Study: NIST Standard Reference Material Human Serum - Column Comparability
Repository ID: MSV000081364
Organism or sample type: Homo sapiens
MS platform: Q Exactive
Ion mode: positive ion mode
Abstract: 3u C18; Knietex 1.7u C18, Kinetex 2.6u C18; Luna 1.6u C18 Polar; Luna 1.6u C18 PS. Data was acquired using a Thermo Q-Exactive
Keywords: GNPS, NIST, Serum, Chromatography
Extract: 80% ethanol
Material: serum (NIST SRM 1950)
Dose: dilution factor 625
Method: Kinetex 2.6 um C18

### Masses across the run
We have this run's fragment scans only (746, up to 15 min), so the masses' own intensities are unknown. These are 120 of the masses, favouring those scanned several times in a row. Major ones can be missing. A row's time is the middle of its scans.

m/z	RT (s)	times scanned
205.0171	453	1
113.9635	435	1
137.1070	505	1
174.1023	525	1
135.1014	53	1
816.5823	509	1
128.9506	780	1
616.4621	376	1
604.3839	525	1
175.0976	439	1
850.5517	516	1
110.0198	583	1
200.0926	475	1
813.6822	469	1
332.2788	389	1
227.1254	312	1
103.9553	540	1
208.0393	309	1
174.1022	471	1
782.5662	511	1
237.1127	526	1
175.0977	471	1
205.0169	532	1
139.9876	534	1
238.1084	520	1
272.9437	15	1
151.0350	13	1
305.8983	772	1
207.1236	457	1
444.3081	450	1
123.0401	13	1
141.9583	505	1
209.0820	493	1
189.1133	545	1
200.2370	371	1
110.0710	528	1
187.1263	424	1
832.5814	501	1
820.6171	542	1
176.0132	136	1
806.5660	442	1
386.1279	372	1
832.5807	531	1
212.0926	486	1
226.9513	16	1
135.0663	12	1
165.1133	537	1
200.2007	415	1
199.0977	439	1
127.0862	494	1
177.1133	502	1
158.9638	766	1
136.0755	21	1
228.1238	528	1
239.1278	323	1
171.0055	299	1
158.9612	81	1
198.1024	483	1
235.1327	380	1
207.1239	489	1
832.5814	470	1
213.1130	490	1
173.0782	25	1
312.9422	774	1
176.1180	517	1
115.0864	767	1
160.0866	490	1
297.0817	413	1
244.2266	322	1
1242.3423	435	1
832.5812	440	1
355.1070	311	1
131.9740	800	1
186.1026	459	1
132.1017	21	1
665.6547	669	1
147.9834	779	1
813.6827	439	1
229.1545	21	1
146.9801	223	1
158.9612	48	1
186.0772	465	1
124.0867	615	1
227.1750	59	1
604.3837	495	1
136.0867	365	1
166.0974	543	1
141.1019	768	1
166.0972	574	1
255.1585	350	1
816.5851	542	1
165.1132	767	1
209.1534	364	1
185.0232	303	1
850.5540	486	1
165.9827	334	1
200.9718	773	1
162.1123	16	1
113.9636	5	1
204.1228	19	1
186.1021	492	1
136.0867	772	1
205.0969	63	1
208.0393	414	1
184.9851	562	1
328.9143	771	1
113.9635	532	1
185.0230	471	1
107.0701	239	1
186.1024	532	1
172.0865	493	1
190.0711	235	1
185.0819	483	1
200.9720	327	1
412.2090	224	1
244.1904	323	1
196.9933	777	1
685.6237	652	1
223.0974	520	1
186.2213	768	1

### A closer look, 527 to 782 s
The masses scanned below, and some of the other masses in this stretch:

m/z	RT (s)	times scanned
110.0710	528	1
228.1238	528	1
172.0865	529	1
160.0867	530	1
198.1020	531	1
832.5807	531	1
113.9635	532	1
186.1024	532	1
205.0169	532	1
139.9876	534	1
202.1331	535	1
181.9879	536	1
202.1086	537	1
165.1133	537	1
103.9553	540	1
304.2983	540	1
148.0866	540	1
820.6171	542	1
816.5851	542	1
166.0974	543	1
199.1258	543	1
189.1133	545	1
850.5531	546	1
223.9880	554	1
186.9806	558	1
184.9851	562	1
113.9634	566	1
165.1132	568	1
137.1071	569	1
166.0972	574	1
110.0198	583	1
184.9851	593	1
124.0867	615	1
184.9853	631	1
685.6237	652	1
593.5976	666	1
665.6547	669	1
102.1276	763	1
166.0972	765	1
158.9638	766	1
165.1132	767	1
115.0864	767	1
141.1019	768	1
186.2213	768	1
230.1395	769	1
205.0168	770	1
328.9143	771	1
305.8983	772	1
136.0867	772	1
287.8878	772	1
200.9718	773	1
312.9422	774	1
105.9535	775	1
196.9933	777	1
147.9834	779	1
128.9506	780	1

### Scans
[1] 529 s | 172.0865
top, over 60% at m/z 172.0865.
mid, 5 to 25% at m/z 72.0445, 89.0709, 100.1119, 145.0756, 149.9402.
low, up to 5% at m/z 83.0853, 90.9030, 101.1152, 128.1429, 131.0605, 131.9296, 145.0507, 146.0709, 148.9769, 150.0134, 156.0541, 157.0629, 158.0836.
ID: Best ion formula, uncertain: C10H10N3+. Another ion of the same compound would help confirm this.

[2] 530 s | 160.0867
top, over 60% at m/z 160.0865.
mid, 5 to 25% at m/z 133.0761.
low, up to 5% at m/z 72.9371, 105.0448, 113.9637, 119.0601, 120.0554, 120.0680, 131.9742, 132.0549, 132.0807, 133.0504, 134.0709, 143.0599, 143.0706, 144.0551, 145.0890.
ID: Best ion formula, uncertain: C9H10N3+.
Assigned peaks:
  160.0865 C9H10N3+ (precursor)
  144.0551 C8H6N3+ loss of CH4
  143.0599 C9H7N2+ loss of NH3
  134.0709 C7H8N3+ loss of C2H2
  133.0761 C8H9N2+ loss of HCN
  132.0549 C7H6N3+ loss of C2H4
  120.0680 C7H8N2+•
  120.0554 C6H6N3+ loss of C3H4
  119.0601 C7H7N2+ loss of C2H3N
  105.0448 C6H5N2+ loss of C3H5N

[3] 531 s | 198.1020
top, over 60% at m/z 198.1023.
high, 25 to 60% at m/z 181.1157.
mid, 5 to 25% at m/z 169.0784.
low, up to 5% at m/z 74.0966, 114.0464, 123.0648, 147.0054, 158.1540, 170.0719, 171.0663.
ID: No formula scored well. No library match.

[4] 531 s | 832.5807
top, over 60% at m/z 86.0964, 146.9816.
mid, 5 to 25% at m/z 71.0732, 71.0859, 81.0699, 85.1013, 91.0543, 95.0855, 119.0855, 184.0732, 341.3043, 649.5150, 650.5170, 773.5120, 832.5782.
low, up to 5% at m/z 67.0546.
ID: Likely formula C46H84NO8P ([M+Na]+, ion C46H84NNaO8P+). Likely class: Glycerophospholipids.
Assigned peaks:
  832.5782 C46H84NNaO8P+ (precursor)
  773.5120 C43H75NaO8P+ loss of C3H9N
  341.3043 C21H41O3+
  146.9816 C2H5NaO4P+
  119.0855 C9H11+
  95.0855 C7H11+
  91.0543 C7H7+
  86.0964 C5H12N+
  85.1013 C6H13+
  81.0699 C6H9+
  71.0859 C5H11+
  67.0546 C5H7+

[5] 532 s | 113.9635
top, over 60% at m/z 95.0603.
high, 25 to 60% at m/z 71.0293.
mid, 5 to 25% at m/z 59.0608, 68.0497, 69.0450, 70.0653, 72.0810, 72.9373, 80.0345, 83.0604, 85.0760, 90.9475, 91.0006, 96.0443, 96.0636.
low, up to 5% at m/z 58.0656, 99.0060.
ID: No formula scored well. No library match.

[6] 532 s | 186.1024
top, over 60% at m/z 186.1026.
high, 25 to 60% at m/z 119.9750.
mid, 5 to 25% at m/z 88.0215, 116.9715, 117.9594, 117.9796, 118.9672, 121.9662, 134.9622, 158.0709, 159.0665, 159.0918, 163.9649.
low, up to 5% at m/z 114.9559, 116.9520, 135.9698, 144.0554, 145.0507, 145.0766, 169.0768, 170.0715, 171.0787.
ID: Reads as inorganic or metal-containing ion.

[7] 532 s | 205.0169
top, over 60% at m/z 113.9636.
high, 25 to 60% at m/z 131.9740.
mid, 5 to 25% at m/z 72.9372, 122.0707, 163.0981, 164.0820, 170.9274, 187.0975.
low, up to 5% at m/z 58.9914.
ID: Reads as inorganic or metal-containing ion.

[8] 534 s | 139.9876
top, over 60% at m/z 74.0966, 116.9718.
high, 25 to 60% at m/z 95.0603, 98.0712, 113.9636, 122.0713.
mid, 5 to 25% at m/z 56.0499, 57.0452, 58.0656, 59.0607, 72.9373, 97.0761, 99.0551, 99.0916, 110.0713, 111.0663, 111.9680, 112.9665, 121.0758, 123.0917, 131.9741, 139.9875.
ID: Reads as inorganic or metal-containing ion. This scan alone may not settle the call.

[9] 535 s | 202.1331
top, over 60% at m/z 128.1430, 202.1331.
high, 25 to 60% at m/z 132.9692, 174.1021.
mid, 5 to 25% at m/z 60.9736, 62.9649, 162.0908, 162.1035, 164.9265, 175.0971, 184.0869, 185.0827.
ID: Precursor loses C2H4 to 174.1021. No formula scored well. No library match.

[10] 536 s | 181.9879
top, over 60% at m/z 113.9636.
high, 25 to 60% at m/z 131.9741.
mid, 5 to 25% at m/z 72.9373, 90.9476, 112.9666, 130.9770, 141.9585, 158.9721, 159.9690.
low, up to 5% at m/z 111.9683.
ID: Reads as inorganic or metal-containing ion.

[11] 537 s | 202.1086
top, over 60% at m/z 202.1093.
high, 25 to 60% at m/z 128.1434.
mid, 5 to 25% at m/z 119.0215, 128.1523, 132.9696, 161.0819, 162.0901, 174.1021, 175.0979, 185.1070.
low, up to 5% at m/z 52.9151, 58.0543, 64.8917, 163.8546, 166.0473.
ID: The ion is C10H12N5+. Another ion of the same compound would help confirm this.

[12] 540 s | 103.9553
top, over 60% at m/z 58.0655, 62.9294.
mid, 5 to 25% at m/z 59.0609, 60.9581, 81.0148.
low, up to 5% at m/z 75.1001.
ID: No formula scored well. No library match.

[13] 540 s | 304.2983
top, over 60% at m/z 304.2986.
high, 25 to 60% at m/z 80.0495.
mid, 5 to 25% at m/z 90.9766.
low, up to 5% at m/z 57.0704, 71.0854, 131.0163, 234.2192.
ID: Likely Cetylpyridinium, CCCCCCCCCCCCCCCC[n+]1ccccc1 or a close isomer (C21H38N, [M]+).

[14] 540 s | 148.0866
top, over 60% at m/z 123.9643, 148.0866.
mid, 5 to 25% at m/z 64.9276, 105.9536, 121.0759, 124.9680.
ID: Best ion formula, uncertain: C8H10N3+. This scan alone may not settle the call. Much of the strong signal is not assigned to this ion.

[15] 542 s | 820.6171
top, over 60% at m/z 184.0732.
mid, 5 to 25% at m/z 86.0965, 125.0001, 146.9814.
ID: Probably PC O-40:6, C48H86NO7P, as [M+H]+.
Assigned peaks:
  184.0732 C5H15NO4P+
  125.0001 C2H6O4P+
  86.0965 C5H12N+

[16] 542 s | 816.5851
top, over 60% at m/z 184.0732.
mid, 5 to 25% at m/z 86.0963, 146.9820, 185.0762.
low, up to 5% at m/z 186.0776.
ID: Best ion formula, uncertain: C46H84NNaO7P+. Likely class: Glycerophospholipids.
Assigned peaks:
  146.9820 C2H5NaO4P+
  86.0963 C5H12N+

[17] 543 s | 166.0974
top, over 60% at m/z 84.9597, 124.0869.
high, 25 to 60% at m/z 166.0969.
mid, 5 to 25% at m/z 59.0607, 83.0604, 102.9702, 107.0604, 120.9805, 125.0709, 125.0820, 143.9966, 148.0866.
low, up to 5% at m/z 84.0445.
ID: Best ion formula, uncertain: C8H12N3O+.

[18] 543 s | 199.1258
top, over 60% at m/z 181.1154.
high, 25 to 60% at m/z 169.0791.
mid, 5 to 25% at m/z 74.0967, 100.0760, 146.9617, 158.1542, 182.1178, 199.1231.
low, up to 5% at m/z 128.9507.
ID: Precursor loses H2O to 181.1154. No formula scored well. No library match.

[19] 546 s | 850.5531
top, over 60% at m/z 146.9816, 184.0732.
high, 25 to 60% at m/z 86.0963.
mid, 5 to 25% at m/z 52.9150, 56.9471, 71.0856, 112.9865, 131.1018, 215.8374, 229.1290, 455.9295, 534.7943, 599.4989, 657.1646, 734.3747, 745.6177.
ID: No formula scored well. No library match.

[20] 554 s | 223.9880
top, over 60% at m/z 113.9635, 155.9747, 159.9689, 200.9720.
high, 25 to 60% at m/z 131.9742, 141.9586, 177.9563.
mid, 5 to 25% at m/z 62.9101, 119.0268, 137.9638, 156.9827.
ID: Reads as inorganic or metal-containing ion.

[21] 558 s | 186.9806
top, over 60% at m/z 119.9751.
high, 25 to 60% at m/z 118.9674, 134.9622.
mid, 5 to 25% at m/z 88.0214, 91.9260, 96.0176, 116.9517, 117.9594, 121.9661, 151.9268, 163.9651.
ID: Reads as inorganic or metal-containing ion.

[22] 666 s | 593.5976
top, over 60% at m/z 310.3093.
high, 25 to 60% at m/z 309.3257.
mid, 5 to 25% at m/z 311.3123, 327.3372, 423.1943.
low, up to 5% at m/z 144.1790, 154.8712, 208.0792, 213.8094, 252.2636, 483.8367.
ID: Best ion formula, uncertain: C38H77N2O2+. The call may need more than this one scan.
Chance of each structure for C38H76N2O2 [M+H]+:
  CCCCCCCCCCCCCCCCCC(=O)NCCNC(=O)CCCCCCCCCCCCCCCCC, p=47%
  not listed, p=53%
Assigned peaks:
  327.3372 C20H43N2O+
  310.3093 C20H40NO+
  309.3257 C20H41N2+

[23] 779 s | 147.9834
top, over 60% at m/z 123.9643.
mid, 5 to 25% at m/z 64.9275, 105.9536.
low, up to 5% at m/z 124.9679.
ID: Reads as inorganic or metal-containing ion.

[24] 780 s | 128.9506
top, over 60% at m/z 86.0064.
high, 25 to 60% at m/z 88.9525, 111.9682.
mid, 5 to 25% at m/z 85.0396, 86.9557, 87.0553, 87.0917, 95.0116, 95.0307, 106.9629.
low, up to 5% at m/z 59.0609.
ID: No formula scored well. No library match.

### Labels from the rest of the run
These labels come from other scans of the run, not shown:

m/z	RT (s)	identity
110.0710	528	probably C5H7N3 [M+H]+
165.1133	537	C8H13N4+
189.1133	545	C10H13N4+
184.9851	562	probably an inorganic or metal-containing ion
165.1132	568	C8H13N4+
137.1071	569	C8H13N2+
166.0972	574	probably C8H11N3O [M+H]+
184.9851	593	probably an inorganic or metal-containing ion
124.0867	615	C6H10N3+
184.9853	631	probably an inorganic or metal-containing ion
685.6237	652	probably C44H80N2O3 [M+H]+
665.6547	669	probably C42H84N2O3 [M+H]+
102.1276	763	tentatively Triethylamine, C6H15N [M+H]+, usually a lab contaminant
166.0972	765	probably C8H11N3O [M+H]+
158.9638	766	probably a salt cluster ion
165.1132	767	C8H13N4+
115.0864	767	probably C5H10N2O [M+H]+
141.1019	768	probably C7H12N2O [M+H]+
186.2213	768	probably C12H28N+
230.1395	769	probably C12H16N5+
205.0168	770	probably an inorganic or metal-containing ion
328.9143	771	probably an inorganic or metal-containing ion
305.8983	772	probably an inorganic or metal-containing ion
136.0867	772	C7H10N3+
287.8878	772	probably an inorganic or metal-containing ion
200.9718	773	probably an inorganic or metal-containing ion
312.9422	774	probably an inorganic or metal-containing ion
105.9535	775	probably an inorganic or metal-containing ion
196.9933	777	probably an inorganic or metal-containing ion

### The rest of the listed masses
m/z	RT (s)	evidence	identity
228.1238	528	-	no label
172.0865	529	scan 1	tentatively C10H10N3+
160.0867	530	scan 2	tentatively C9H10N3+
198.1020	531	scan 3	no label
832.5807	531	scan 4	probably C46H84NO8P [M+Na]+
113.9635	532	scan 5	no label
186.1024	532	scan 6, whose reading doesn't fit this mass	no label
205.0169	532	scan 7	probably an inorganic or metal-containing ion
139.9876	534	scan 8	probably an inorganic or metal-containing ion
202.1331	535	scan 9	no label
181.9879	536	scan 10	probably an inorganic or metal-containing ion
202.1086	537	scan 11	probably C10H12N5+
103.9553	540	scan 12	no label
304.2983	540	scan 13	likely Cetylpyridinium or an isomer, C21H38N [M]+, usually a lab contaminant
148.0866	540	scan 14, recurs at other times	tentatively C8H10N3+ (the spectrum may be mixed) (perhaps background, or a peak's tail)
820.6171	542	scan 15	likely PC O-40:6, C48H86NO7P [M+H]+
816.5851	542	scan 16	tentatively C46H84NNaO7P+
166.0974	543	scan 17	tentatively C8H12N3O+
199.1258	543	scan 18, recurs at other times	no label (perhaps background, or a peak's tail)
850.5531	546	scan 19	no label
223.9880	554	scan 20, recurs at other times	probably an inorganic or metal-containing ion (perhaps background, or a peak's tail)
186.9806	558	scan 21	probably an inorganic or metal-containing ion
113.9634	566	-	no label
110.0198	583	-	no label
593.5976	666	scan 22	tentatively C38H77N2O2+
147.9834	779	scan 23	probably an inorganic or metal-containing ion
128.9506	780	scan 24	no label